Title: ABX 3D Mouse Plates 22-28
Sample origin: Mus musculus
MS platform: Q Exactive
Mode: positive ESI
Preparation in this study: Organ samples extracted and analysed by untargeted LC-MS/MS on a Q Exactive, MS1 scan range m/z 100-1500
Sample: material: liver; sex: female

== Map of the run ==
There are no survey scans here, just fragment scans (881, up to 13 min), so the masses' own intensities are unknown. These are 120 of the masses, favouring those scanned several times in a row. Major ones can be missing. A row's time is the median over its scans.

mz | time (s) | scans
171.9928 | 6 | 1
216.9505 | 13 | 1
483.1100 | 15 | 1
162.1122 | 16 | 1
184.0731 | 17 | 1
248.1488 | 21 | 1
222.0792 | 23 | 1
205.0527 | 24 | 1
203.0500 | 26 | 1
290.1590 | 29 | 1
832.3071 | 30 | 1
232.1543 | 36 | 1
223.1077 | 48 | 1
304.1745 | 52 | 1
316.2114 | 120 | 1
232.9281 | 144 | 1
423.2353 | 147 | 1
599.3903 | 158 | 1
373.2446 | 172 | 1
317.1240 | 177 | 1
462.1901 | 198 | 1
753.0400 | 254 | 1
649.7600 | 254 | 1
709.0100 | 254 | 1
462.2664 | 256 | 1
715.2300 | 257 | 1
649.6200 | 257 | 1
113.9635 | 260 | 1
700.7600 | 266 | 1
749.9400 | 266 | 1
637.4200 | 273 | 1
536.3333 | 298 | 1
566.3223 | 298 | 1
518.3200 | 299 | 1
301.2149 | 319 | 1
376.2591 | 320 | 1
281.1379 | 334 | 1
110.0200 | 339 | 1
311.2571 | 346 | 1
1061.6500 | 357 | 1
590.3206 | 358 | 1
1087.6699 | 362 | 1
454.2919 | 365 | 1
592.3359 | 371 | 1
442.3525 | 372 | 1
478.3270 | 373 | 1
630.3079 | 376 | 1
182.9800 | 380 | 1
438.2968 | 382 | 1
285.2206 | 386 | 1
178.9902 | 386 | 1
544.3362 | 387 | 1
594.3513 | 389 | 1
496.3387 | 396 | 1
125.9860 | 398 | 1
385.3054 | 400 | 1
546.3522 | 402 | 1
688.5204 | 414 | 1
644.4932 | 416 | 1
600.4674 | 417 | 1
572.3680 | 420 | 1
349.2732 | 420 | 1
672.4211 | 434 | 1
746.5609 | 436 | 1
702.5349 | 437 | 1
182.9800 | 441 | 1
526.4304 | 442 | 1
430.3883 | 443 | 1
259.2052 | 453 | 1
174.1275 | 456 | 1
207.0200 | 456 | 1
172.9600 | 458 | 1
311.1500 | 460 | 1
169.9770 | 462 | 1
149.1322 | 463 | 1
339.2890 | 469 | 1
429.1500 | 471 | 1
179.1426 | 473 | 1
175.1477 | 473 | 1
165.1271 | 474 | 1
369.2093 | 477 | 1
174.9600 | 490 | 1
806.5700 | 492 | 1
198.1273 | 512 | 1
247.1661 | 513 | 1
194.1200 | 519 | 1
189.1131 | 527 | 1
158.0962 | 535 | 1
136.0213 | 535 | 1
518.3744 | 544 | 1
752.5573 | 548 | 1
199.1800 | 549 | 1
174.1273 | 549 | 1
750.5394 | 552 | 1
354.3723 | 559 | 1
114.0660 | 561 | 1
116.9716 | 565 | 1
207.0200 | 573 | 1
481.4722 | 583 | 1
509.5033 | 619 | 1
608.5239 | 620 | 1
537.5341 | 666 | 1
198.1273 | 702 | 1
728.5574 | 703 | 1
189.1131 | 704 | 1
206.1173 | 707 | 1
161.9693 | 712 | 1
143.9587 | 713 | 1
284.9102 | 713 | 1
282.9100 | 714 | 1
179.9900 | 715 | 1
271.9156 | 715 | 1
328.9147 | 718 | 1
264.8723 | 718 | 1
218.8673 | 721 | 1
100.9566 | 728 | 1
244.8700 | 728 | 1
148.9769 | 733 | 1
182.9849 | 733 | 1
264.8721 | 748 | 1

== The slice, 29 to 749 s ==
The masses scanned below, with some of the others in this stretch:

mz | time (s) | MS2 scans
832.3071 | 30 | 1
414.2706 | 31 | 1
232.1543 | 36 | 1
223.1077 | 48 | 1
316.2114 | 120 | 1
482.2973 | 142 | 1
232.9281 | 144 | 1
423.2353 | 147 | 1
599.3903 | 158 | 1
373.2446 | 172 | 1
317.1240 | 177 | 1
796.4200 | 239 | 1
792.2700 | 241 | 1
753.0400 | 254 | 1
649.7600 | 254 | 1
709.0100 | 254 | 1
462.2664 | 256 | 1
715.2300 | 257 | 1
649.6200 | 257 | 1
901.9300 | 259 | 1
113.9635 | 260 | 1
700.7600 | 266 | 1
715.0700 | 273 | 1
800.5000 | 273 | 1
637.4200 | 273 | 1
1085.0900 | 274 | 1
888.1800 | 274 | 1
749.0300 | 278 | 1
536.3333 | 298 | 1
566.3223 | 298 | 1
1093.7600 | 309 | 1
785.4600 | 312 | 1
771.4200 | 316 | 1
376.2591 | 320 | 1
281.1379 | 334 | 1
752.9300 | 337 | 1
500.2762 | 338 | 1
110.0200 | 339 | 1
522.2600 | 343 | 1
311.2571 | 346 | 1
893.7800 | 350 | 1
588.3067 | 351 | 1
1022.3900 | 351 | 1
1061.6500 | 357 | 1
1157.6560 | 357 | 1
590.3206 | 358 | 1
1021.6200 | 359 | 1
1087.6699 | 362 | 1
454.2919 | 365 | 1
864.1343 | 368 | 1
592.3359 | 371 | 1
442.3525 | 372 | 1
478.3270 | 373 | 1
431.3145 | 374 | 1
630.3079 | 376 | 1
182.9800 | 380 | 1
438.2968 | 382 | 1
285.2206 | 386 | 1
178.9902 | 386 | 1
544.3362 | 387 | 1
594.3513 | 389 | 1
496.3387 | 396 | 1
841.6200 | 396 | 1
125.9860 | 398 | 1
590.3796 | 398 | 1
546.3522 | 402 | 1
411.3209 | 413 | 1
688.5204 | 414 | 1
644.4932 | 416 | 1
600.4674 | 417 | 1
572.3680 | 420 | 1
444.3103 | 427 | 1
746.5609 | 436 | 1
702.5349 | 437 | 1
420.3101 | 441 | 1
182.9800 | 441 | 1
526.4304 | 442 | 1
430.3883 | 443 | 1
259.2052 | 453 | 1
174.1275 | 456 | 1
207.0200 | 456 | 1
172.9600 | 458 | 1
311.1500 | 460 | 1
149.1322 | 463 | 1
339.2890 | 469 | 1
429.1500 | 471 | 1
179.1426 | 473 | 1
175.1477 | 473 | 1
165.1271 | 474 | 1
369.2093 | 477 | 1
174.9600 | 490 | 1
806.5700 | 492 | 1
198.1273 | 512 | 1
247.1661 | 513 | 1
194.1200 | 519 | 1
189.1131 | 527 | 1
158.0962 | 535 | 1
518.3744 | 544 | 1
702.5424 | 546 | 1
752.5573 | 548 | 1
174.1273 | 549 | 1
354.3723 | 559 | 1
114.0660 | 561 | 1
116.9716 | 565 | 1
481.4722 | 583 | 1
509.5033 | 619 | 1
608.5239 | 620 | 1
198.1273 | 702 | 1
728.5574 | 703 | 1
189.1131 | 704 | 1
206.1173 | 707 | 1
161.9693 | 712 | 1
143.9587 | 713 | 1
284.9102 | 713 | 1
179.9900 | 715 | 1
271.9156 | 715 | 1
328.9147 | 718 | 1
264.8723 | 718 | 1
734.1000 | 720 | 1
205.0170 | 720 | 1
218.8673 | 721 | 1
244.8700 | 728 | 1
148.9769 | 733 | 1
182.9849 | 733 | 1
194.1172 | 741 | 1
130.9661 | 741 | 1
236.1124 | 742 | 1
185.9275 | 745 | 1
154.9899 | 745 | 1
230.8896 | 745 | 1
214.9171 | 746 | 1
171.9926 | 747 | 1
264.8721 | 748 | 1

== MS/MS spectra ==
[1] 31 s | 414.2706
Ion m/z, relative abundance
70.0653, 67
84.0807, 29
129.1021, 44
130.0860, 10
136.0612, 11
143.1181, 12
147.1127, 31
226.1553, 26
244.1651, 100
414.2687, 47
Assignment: Likely formula C19H35N5O5 ([M+H]+, ion C19H36N5O5+). Confidence 0.97.

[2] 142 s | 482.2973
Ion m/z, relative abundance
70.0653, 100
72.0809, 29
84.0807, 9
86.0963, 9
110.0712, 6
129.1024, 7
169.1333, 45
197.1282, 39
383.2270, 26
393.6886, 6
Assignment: Fragments: 383.2270 C18H31N4O5+, 197.1282 C10H17N2O2+, 169.1333 C9H17N2O+, 86.0963 C5H12N+, 72.0809 C4H10N+, 70.0653 C4H8N+. Likely formula C23H39N5O6 ([M+H]+, ion C23H40N5O6+). Confidence 0.95.
Structure candidates for C23H39N5O6 [M+H]+, most likely first:
- CC(NC(=O)C(NC(=O)C1CCCN1C(=O)C1CCCN1C(=O)C(N)C(C)C)C(C)C)C(=O)O (in silico) 23%
- not listed 77%

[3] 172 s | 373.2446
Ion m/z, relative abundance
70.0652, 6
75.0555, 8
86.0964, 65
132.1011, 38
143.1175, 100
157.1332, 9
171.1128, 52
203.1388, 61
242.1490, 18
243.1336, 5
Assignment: Likely formula C17H32N4O5 ([M+H]+, ion C17H33N4O5+). Confidence 0.99.

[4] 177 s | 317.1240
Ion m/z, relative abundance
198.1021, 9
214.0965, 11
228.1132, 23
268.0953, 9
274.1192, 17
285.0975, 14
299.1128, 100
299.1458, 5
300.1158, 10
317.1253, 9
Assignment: Likely formula C15H16N4O4 ([M+H]+, ion C15H17N4O4+). Confidence 0.95. Class: Pteridines and derivatives.

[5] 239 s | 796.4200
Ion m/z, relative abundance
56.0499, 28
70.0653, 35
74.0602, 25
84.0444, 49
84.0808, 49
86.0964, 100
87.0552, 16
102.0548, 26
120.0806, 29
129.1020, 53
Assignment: By mass alone: 129.1020 C6H13N2O+, 86.0964 C5H12N+, 84.0808 C5H10N+, 84.0444 C4H6NO+, 70.0653 C4H8N+. Often a marker: 86.0964 (leucine or isoleucine immonium), 84.0808 (lysine or pipecolate immonium), 84.0444 (glutamate or glutamine fragment); isomers are possible. No formula scored well. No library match.

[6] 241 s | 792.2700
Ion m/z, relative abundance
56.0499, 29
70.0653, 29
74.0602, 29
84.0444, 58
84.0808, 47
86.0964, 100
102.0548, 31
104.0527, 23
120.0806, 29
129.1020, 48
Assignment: By mass alone: 129.1020 C6H13N2O+, 102.0548 C4H8NO2+, 86.0964 C5H12N+, 84.0808 C5H10N+, 84.0444 C4H6NO+. Often a marker: 86.0964 (leucine or isoleucine immonium), 84.0808 (lysine or pipecolate immonium), 84.0444 (glutamate or glutamine fragment); isomers are possible. No formula scored well. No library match.

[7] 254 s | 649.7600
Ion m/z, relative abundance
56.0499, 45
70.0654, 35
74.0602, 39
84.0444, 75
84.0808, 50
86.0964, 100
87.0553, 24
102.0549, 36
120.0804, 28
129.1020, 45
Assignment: By mass alone: 129.1020 C6H13N2O+, 86.0964 C5H12N+, 84.0808 C5H10N+, 84.0444 C4H6NO+, 56.0499 C3H6N+. Often a marker: 86.0964 (leucine or isoleucine immonium), 84.0808 (lysine or pipecolate immonium), 84.0444 (glutamate or glutamine fragment); isomers are possible. No formula scored well. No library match.

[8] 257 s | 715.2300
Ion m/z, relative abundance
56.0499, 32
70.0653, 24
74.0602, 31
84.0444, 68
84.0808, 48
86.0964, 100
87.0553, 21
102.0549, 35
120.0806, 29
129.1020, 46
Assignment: Level 4: C26H42N4O17S | [M+H]+.

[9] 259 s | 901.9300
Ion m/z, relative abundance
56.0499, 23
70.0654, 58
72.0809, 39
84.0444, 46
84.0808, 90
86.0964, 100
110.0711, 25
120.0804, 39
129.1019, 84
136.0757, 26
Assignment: By mass alone: 129.1019 C6H13N2O+, 86.0964 C5H12N+, 84.0808 C5H10N+, 84.0444 C4H6NO+, 70.0654 C4H8N+. Often a marker: 86.0964 (leucine or isoleucine immonium), 84.0808 (lysine or pipecolate immonium), 84.0444 (glutamate or glutamine fragment); isomers are possible. No formula scored well. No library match.

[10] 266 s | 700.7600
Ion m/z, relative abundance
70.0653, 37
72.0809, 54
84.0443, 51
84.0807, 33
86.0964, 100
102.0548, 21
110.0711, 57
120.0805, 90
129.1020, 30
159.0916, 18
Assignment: By mass alone: 120.0805 C8H10N+, 110.0711 C5H8N3+, 86.0964 C5H12N+, 84.0443 C4H6NO+, 72.0809 C4H10N+. Often a marker: 120.0805 (phenylalanine immonium), 110.0711 (histidine immonium), 86.0964 (leucine or isoleucine immonium); isomers are possible. No formula scored well. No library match.

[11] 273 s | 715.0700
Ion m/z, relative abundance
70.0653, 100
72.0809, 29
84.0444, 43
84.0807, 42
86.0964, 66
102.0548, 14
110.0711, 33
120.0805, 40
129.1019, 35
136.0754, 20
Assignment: By mass alone: 120.0805 C8H10N+, 86.0964 C5H12N+, 84.0807 C5H10N+, 84.0444 C4H6NO+, 70.0653 C4H8N+. Often a marker: 120.0805 (phenylalanine immonium), 86.0964 (leucine or isoleucine immonium), 84.0807 (lysine or pipecolate immonium); isomers are possible. No formula scored well. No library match.

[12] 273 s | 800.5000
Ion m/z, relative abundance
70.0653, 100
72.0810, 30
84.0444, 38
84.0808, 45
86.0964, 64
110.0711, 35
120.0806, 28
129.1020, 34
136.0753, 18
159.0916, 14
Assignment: By mass alone: 110.0711 C5H8N3+, 86.0964 C5H12N+, 84.0808 C5H10N+, 84.0444 C4H6NO+, 70.0653 C4H8N+. Often a marker: 110.0711 (histidine immonium), 86.0964 (leucine or isoleucine immonium), 84.0808 (lysine or pipecolate immonium); isomers are possible. No formula scored well. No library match.

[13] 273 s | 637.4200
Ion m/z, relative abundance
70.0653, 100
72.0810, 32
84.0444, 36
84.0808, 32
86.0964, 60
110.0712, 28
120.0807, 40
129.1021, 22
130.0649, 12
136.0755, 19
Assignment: By mass alone: 120.0807 C8H10N+, 86.0964 C5H12N+, 84.0444 C4H6NO+, 72.0810 C4H10N+, 70.0653 C4H8N+. Often a marker: 120.0807 (phenylalanine immonium), 86.0964 (leucine or isoleucine immonium), 84.0444 (glutamate or glutamine fragment); isomers are possible. Tentative formulas, best first: C38H57N2O6+ 0.31. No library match.

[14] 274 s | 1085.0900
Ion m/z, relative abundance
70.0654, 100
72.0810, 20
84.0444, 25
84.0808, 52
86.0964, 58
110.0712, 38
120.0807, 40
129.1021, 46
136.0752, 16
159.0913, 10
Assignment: By mass alone: 129.1021 C6H13N2O+, 120.0807 C8H10N+, 86.0964 C5H12N+, 84.0808 C5H10N+, 70.0654 C4H8N+. Often a marker: 120.0807 (phenylalanine immonium), 86.0964 (leucine or isoleucine immonium), 84.0808 (lysine or pipecolate immonium); isomers are possible. No formula scored well. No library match.

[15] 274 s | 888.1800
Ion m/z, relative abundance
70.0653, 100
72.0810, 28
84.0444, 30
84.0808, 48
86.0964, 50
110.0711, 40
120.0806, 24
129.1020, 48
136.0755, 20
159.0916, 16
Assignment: By mass alone: 129.1020 C6H13N2O+, 110.0711 C5H8N3+, 86.0964 C5H12N+, 84.0808 C5H10N+, 70.0653 C4H8N+. Often a marker: 110.0711 (histidine immonium), 86.0964 (leucine or isoleucine immonium), 84.0808 (lysine or pipecolate immonium); isomers are possible. No formula scored well. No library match.

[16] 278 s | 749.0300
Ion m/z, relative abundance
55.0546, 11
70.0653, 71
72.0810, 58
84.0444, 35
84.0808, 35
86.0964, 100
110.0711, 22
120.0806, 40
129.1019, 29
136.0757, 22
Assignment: By mass alone: 120.0806 C8H10N+, 86.0964 C5H12N+, 84.0444 C4H6NO+, 72.0810 C4H10N+, 70.0653 C4H8N+. Often a marker: 120.0806 (phenylalanine immonium), 86.0964 (leucine or isoleucine immonium), 84.0444 (glutamate or glutamine fragment); isomers are possible. No formula scored well. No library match.

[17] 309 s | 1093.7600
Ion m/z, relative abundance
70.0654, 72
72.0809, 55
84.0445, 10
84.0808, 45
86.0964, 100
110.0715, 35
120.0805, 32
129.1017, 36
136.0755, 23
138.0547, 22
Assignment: By mass alone: 120.0805 C8H10N+, 86.0964 C5H12N+, 84.0808 C5H10N+, 72.0809 C4H10N+, 70.0654 C4H8N+. Often a marker: 120.0805 (phenylalanine immonium), 86.0964 (leucine or isoleucine immonium), 84.0808 (lysine or pipecolate immonium); isomers are possible. No formula scored well. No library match.

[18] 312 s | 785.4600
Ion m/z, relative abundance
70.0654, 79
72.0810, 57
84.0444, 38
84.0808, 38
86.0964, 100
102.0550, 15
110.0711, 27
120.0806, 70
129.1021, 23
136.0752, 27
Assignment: By mass alone: 120.0806 C8H10N+, 86.0964 C5H12N+, 84.0808 C5H10N+, 72.0810 C4H10N+, 70.0654 C4H8N+. Often a marker: 120.0806 (phenylalanine immonium), 86.0964 (leucine or isoleucine immonium), 84.0808 (lysine or pipecolate immonium); isomers are possible. No formula scored well. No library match.

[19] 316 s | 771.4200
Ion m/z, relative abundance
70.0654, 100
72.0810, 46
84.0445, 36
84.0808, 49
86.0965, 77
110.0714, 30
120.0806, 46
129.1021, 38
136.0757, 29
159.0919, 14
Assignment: By mass alone: 120.0806 C8H10N+, 86.0965 C5H12N+, 84.0808 C5H10N+, 72.0810 C4H10N+, 70.0654 C4H8N+. Often a marker: 120.0806 (phenylalanine immonium), 86.0965 (leucine or isoleucine immonium), 84.0808 (lysine or pipecolate immonium); isomers are possible. No formula scored well. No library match.

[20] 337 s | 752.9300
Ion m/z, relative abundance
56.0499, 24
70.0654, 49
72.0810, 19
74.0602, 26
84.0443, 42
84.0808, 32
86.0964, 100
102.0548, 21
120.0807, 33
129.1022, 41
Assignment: By mass alone: 129.1022 C6H13N2O+, 120.0807 C8H10N+, 86.0964 C5H12N+, 84.0443 C4H6NO+, 70.0654 C4H8N+. Often a marker: 120.0807 (phenylalanine immonium), 86.0964 (leucine or isoleucine immonium), 84.0443 (glutamate or glutamine fragment); isomers are possible. No formula scored well. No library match.

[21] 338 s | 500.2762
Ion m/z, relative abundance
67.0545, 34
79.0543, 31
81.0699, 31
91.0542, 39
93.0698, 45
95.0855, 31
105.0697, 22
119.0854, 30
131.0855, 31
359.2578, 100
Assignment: Assigned ions: 359.2578 C23H35O3+, 93.0698 C7H9+, 91.0542 C7H7+, 67.0545 C5H7+. Lipid: LPE 20:5 (C25H42NO7P, [M+H]+).

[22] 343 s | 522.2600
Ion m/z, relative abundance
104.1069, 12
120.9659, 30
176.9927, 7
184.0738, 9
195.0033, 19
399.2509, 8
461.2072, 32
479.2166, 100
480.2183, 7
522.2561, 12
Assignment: Comes out with scan 21, and the two masses fit one molecule, C25H42NO7P, as [M+H]+ there and [M+Na]+ here. So this ion is probably C25H42NNaO7P+.

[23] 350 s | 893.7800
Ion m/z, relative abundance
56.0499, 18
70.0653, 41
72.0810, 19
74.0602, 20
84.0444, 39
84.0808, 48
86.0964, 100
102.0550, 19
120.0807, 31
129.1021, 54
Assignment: By mass alone: 129.1021 C6H13N2O+, 86.0964 C5H12N+, 84.0808 C5H10N+, 84.0444 C4H6NO+, 70.0653 C4H8N+. Often a marker: 86.0964 (leucine or isoleucine immonium), 84.0808 (lysine or pipecolate immonium), 84.0444 (glutamate or glutamine fragment); isomers are possible. No formula scored well. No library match.

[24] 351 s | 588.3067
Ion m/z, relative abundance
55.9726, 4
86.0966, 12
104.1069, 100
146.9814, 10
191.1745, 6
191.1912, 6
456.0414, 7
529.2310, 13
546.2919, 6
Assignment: By mass alone: 104.1069 C5H14NO+, 86.0966 C5H12N+. Often a marker: 104.1069 (choline); isomers are possible. No formula scored well. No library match.

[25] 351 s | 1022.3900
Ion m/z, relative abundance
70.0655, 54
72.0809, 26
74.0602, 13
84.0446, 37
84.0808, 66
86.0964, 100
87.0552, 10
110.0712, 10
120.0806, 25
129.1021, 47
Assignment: By mass alone: 129.1021 C6H13N2O+, 86.0964 C5H12N+, 84.0808 C5H10N+, 84.0446 C4H6NO+, 70.0655 C4H8N+. Often a marker: 86.0964 (leucine or isoleucine immonium), 84.0808 (lysine or pipecolate immonium), 84.0446 (glutamate or glutamine fragment); isomers are possible. No formula scored well. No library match.

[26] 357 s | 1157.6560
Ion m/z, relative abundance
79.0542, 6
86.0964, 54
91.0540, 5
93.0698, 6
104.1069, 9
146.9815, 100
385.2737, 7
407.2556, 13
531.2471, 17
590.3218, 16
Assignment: Composition C60H100N2NaO14P2+; not identified further. Confidence 0.93.

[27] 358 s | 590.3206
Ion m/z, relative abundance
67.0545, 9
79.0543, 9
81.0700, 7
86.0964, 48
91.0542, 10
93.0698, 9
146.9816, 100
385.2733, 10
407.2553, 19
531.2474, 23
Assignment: Precursor loses C3H9N to 531.2474. Assigned product ions: 531.2474 C27H41NaO7P+, 385.2733 C25H37O3+, 146.9816 C2H5NaO4P+, 91.0542 C7H7+, 86.0964 C5H12N+, 67.0545 C5H7+. Tentatively the lipid LPC 22:6 (C30H50NO7P, [M+Na]+). Confidence 0.60.

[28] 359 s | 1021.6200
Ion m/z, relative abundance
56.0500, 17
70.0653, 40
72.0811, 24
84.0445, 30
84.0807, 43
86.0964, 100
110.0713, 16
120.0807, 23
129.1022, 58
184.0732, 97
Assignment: By mass alone: 129.1022 C6H13N2O+, 86.0964 C5H12N+, 84.0807 C5H10N+, 84.0445 C4H6NO+, 70.0653 C4H8N+. Often a marker: 84.0807 (lysine or pipecolate immonium), 84.0445 (glutamate or glutamine fragment), 70.0653 (proline immonium); isomers are possible. No formula scored well. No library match.

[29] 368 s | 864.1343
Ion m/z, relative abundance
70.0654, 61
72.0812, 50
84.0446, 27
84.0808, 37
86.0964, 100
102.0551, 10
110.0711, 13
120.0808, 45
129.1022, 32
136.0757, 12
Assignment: By mass alone: 120.0808 C8H10N+, 86.0964 C5H12N+, 84.0808 C5H10N+, 72.0812 C4H10N+, 70.0654 C4H8N+. Often a marker: 120.0808 (phenylalanine immonium), 86.0964 (leucine or isoleucine immonium), 84.0808 (lysine or pipecolate immonium); isomers are possible. No formula scored well. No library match.

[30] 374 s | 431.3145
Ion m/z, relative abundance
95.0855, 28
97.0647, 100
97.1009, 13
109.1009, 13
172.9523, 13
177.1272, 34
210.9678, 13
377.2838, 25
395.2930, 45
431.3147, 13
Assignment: Fragment formulas: 395.2930 C27H39O2+, 97.0647 C6H9O+. Composition C27H43O4+; not identified further. Confidence 1.00.

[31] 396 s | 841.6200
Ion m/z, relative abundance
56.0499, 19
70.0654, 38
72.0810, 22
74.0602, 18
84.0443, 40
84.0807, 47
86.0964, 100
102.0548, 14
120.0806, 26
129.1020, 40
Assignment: By mass alone: 129.1020 C6H13N2O+, 86.0964 C5H12N+, 84.0807 C5H10N+, 84.0443 C4H6NO+, 70.0654 C4H8N+. Often a marker: 86.0964 (leucine or isoleucine immonium), 84.0807 (lysine or pipecolate immonium), 84.0443 (glutamate or glutamine fragment); isomers are possible. No formula scored well. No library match.

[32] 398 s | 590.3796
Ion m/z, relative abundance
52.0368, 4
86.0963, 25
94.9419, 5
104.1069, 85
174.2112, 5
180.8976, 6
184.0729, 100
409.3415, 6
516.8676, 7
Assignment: Likely formula C30H56NO8P ([M+H]+, ion C30H57NO8P+). Confidence 0.79.

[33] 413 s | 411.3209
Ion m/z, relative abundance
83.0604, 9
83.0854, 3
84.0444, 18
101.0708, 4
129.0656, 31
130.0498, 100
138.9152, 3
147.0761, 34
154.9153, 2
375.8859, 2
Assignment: Likely formula C23H42N2O4 ([M+H]+, ion C23H43N2O4+). Confidence 0.96.

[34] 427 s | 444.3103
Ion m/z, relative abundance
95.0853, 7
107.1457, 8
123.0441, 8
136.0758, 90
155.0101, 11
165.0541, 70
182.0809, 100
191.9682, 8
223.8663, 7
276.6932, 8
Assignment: Fragment formulas: 182.0809 C9H12NO3+, 165.0541 C9H9O3+, 136.0758 C8H10NO+, 123.0441 C7H7O2+, 95.0853 C7H11+. Level 3: C27H41NO4 | [M+H]+ | FA 18:2 amide of tyrosine or isomer. Double-bond position and branching are not determined.

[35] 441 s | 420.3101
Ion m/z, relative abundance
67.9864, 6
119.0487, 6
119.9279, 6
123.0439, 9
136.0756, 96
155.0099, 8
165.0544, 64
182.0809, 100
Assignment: Peaks explained: 182.0809 C9H12NO3+, 165.0544 C9H9O3+, 136.0756 C8H10NO+, 123.0439 C7H7O2+, 119.0487 C8H7O+. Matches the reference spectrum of Tyr-C16:0. Formula C25H41NO4, ion [M+H]+, structure C(CCCC)CCCCCCCCCCC(=O)NC(Cc1ccc(O)cc1)C(=O)O. Chain isomers are possible.

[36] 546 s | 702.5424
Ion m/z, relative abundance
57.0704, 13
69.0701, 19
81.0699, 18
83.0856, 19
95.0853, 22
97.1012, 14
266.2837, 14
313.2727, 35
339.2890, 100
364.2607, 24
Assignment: Peaks explained: 364.2607 C18H39NO4P+, 339.2890 C21H39O3+, 313.2727 C19H37O3+, 95.0853 C7H11+. Composition C39H77NO7P+; not identified further. Confidence 1.00.

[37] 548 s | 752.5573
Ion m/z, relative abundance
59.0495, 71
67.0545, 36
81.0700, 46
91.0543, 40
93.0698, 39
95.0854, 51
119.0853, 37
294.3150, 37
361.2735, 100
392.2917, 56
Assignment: Tentative: PE O-38:5 (C43H78NO7P, [M+H]+). Only the total of carbons and double bonds is known.

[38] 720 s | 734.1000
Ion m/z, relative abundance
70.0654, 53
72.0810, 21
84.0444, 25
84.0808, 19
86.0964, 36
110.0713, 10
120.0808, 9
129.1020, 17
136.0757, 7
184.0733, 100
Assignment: By mass alone: 86.0964 C5H12N+, 84.0808 C5H10N+, 84.0444 C4H6NO+, 72.0810 C4H10N+, 70.0654 C4H8N+. Often a marker: 84.0808 (lysine or pipecolate immonium), 84.0444 (glutamate or glutamine fragment), 70.0654 (proline immonium); isomers are possible. No formula scored well. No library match.

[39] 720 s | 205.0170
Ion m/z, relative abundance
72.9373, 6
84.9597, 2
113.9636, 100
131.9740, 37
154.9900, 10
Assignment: Likely inorganic or metal-containing ion. Confidence 0.80.

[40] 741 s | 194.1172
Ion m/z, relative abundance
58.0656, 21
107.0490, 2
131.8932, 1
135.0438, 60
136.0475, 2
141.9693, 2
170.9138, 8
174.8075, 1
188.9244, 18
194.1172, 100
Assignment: Precursor loses C3H9N to 135.0438. Tentatively (4-carboxyphenyl)methyl-trimethylazanium, C[N+](C)(C)Cc1ccc(C(=O)O)cc1 or a related isomer (C11H16NO2, [M]+). Confidence 0.52. Class: Benzene and substituted derivatives.
Structure candidates for C11H16NO2 [M]+, most likely first:
- (4-carboxyphenyl)methyl-trimethylazanium, C[N+](C)(C)Cc1ccc(C(=O)O)cc1 40%
- (3-carboxyphenyl)methyl-trimethylazanium, C[N+](C)(C)Cc1cccc(C(=O)O)c1 3%
- not listed 57%

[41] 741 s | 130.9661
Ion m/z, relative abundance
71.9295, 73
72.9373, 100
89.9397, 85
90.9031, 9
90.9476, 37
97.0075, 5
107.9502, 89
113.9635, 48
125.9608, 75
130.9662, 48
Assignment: Likely inorganic or metal-containing ion. Confidence 0.80.

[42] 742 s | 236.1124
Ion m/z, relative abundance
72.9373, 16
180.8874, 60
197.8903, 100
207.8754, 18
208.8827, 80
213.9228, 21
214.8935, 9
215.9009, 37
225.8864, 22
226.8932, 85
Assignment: Likely inorganic or metal-containing ion. Confidence 0.80.

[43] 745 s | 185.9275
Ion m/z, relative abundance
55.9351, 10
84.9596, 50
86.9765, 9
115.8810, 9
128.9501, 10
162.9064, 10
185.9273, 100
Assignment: Likely inorganic or metal-containing ion. Confidence 0.80.

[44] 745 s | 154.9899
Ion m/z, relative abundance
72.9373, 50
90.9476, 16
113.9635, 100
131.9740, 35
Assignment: Likely inorganic or metal-containing ion. Confidence 0.80.

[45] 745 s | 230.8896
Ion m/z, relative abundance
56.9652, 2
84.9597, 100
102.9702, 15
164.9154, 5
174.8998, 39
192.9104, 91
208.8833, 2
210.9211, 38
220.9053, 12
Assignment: Likely inorganic or metal-containing ion. Confidence 0.80.

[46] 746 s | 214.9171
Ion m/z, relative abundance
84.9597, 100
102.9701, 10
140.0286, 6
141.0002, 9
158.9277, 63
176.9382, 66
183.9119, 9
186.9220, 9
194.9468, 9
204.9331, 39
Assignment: Likely inorganic or metal-containing ion. Confidence 0.80.

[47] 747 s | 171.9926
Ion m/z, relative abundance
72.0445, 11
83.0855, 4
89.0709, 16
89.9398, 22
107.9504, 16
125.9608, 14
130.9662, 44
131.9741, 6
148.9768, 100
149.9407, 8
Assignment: Likely inorganic or metal-containing ion. Confidence 0.80.

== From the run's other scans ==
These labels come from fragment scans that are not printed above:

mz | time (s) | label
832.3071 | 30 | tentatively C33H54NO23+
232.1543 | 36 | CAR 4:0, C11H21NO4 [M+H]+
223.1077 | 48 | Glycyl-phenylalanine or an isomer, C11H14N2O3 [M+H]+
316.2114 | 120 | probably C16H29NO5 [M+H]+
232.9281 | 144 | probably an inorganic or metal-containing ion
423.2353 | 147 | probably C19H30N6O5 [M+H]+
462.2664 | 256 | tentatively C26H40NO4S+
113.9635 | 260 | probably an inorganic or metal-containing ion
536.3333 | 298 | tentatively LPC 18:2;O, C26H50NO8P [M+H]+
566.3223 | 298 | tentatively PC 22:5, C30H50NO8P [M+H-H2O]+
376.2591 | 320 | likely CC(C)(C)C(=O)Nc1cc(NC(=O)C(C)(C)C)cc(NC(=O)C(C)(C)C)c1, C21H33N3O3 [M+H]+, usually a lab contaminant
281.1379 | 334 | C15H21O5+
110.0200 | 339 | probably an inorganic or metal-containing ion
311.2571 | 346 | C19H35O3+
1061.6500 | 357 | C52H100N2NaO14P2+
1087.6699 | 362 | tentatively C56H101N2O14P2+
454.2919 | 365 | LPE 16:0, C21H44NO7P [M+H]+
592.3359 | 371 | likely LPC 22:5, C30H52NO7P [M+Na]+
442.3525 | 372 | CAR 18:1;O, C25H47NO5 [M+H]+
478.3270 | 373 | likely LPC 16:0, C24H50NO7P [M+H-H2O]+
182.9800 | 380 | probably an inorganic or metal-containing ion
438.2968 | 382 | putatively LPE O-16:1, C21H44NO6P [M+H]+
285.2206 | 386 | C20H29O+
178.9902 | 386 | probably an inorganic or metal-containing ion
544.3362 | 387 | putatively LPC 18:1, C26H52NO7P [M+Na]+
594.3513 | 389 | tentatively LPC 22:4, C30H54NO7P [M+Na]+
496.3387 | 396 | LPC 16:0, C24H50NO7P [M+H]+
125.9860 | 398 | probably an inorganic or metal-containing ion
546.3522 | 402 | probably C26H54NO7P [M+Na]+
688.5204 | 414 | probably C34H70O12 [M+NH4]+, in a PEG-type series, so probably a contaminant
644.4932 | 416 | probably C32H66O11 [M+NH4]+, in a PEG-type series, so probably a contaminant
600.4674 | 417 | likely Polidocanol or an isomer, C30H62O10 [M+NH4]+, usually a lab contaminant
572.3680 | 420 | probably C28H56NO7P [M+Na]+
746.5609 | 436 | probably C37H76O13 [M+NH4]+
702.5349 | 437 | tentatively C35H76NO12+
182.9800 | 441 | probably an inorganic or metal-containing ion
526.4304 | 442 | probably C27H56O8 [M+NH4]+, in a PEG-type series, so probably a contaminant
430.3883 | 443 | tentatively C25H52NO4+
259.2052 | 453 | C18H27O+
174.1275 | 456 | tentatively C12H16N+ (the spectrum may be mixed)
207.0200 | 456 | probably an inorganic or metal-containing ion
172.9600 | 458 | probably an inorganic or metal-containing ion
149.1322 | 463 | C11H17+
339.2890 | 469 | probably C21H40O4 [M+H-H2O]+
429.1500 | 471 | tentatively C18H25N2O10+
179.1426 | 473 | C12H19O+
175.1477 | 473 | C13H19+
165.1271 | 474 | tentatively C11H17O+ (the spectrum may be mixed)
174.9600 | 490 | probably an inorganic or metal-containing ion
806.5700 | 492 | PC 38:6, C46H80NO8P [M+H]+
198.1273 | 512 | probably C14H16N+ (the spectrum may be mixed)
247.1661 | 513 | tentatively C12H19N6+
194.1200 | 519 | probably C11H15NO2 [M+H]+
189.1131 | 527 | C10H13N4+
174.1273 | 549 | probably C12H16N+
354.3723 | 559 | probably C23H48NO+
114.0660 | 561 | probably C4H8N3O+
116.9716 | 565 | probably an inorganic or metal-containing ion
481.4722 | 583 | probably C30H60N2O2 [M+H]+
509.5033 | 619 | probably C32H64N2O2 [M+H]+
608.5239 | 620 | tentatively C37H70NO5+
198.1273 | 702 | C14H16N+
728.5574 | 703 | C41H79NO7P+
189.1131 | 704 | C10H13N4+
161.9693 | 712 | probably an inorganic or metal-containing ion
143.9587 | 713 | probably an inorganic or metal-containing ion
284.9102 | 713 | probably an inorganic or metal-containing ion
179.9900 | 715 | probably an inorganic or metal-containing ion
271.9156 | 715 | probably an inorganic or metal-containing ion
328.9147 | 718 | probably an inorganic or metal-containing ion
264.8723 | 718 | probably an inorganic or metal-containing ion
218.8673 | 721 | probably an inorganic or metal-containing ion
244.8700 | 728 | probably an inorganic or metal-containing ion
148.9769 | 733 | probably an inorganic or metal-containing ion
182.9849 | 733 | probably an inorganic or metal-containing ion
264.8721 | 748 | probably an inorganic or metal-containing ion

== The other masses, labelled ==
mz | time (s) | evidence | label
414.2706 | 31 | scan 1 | probably C19H35N5O5 [M+H]+
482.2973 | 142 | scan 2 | probably C23H39N5O6 [M+H]+
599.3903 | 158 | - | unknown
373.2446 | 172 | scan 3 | probably C17H32N4O5 [M+H]+
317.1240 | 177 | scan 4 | probably C15H16N4O4 [M+H]+
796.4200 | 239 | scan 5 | unknown
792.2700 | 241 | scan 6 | unknown
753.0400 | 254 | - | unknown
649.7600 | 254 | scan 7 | unknown
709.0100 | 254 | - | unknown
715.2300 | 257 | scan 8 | probably C26H42N4O17S [M+H]+
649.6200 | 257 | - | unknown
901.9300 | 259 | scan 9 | unknown
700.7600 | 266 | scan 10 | unknown
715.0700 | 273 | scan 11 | unknown
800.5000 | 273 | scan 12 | unknown
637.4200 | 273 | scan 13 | unknown
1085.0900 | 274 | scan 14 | unknown
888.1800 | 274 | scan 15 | unknown
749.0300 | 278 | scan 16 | unknown
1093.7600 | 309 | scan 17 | unknown
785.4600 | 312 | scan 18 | unknown
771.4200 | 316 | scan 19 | unknown
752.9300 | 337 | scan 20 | unknown
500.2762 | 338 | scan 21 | LPE 20:5, C25H42NO7P [M+H]+
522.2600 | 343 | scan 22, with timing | probably [M+Na]+ of the molecule that gives 500.2762 (LPE 20:5)
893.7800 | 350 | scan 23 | unknown
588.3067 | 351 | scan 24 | unknown
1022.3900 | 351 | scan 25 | unknown
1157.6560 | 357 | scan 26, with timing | probably [2M+Na]+ of the molecule that gives 590.3206 (tentatively LPC 22:6)
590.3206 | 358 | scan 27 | tentatively LPC 22:6, C30H50NO7P [M+Na]+
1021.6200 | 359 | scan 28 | unknown
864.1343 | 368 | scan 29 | unknown
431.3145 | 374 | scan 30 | C27H43O4+
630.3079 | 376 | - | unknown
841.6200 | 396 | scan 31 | unknown
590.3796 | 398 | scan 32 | probably C30H56NO8P [M+H]+
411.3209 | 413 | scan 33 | probably C23H42N2O4 [M+H]+
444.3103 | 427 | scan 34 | tentatively FA 18:2 amide of tyrosine or an isomer, C27H41NO4 [M+H]+
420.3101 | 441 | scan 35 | putatively Tyr-C16:0 or an isomer, C25H41NO4 [M+H]+
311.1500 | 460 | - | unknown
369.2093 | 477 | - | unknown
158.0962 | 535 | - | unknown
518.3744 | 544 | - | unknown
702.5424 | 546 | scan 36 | C39H77NO7P+
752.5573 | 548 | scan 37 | tentatively PE O-38:5 or an isomer, C43H78NO7P [M+H]+
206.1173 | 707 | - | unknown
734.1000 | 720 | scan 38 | unknown
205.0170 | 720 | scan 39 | probably an inorganic or metal-containing ion
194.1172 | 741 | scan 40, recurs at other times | tentatively (4-carboxyphenyl)methyl-trimethylazanium or an isomer, C11H16NO2 [M]+, usually a lab contaminant (perhaps background, or a peak's tail)
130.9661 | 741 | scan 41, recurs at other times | probably an inorganic or metal-containing ion (perhaps background, or a peak's tail)
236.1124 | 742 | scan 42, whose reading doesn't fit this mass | unknown
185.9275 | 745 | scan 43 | probably an inorganic or metal-containing ion
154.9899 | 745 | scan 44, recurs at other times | probably an inorganic or metal-containing ion (perhaps background, or a peak's tail)
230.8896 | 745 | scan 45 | probably an inorganic or metal-containing ion
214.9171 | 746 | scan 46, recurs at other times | probably an inorganic or metal-containing ion (perhaps background, or a peak's tail)
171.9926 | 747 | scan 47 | probably an inorganic or metal-containing ion

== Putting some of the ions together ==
- At 338 s, 2 masses probably come from one molecule, LPE 20:5 (C25H42NO7P): 500.2762 [M+H]+ and 522.2600 [M+Na]+.
- At 358 s, 2 masses probably come from one molecule, tentatively LPC 22:6 (C30H50NO7P): 590.3206 [M+Na]+ and 1157.6560 [2M+Na]+.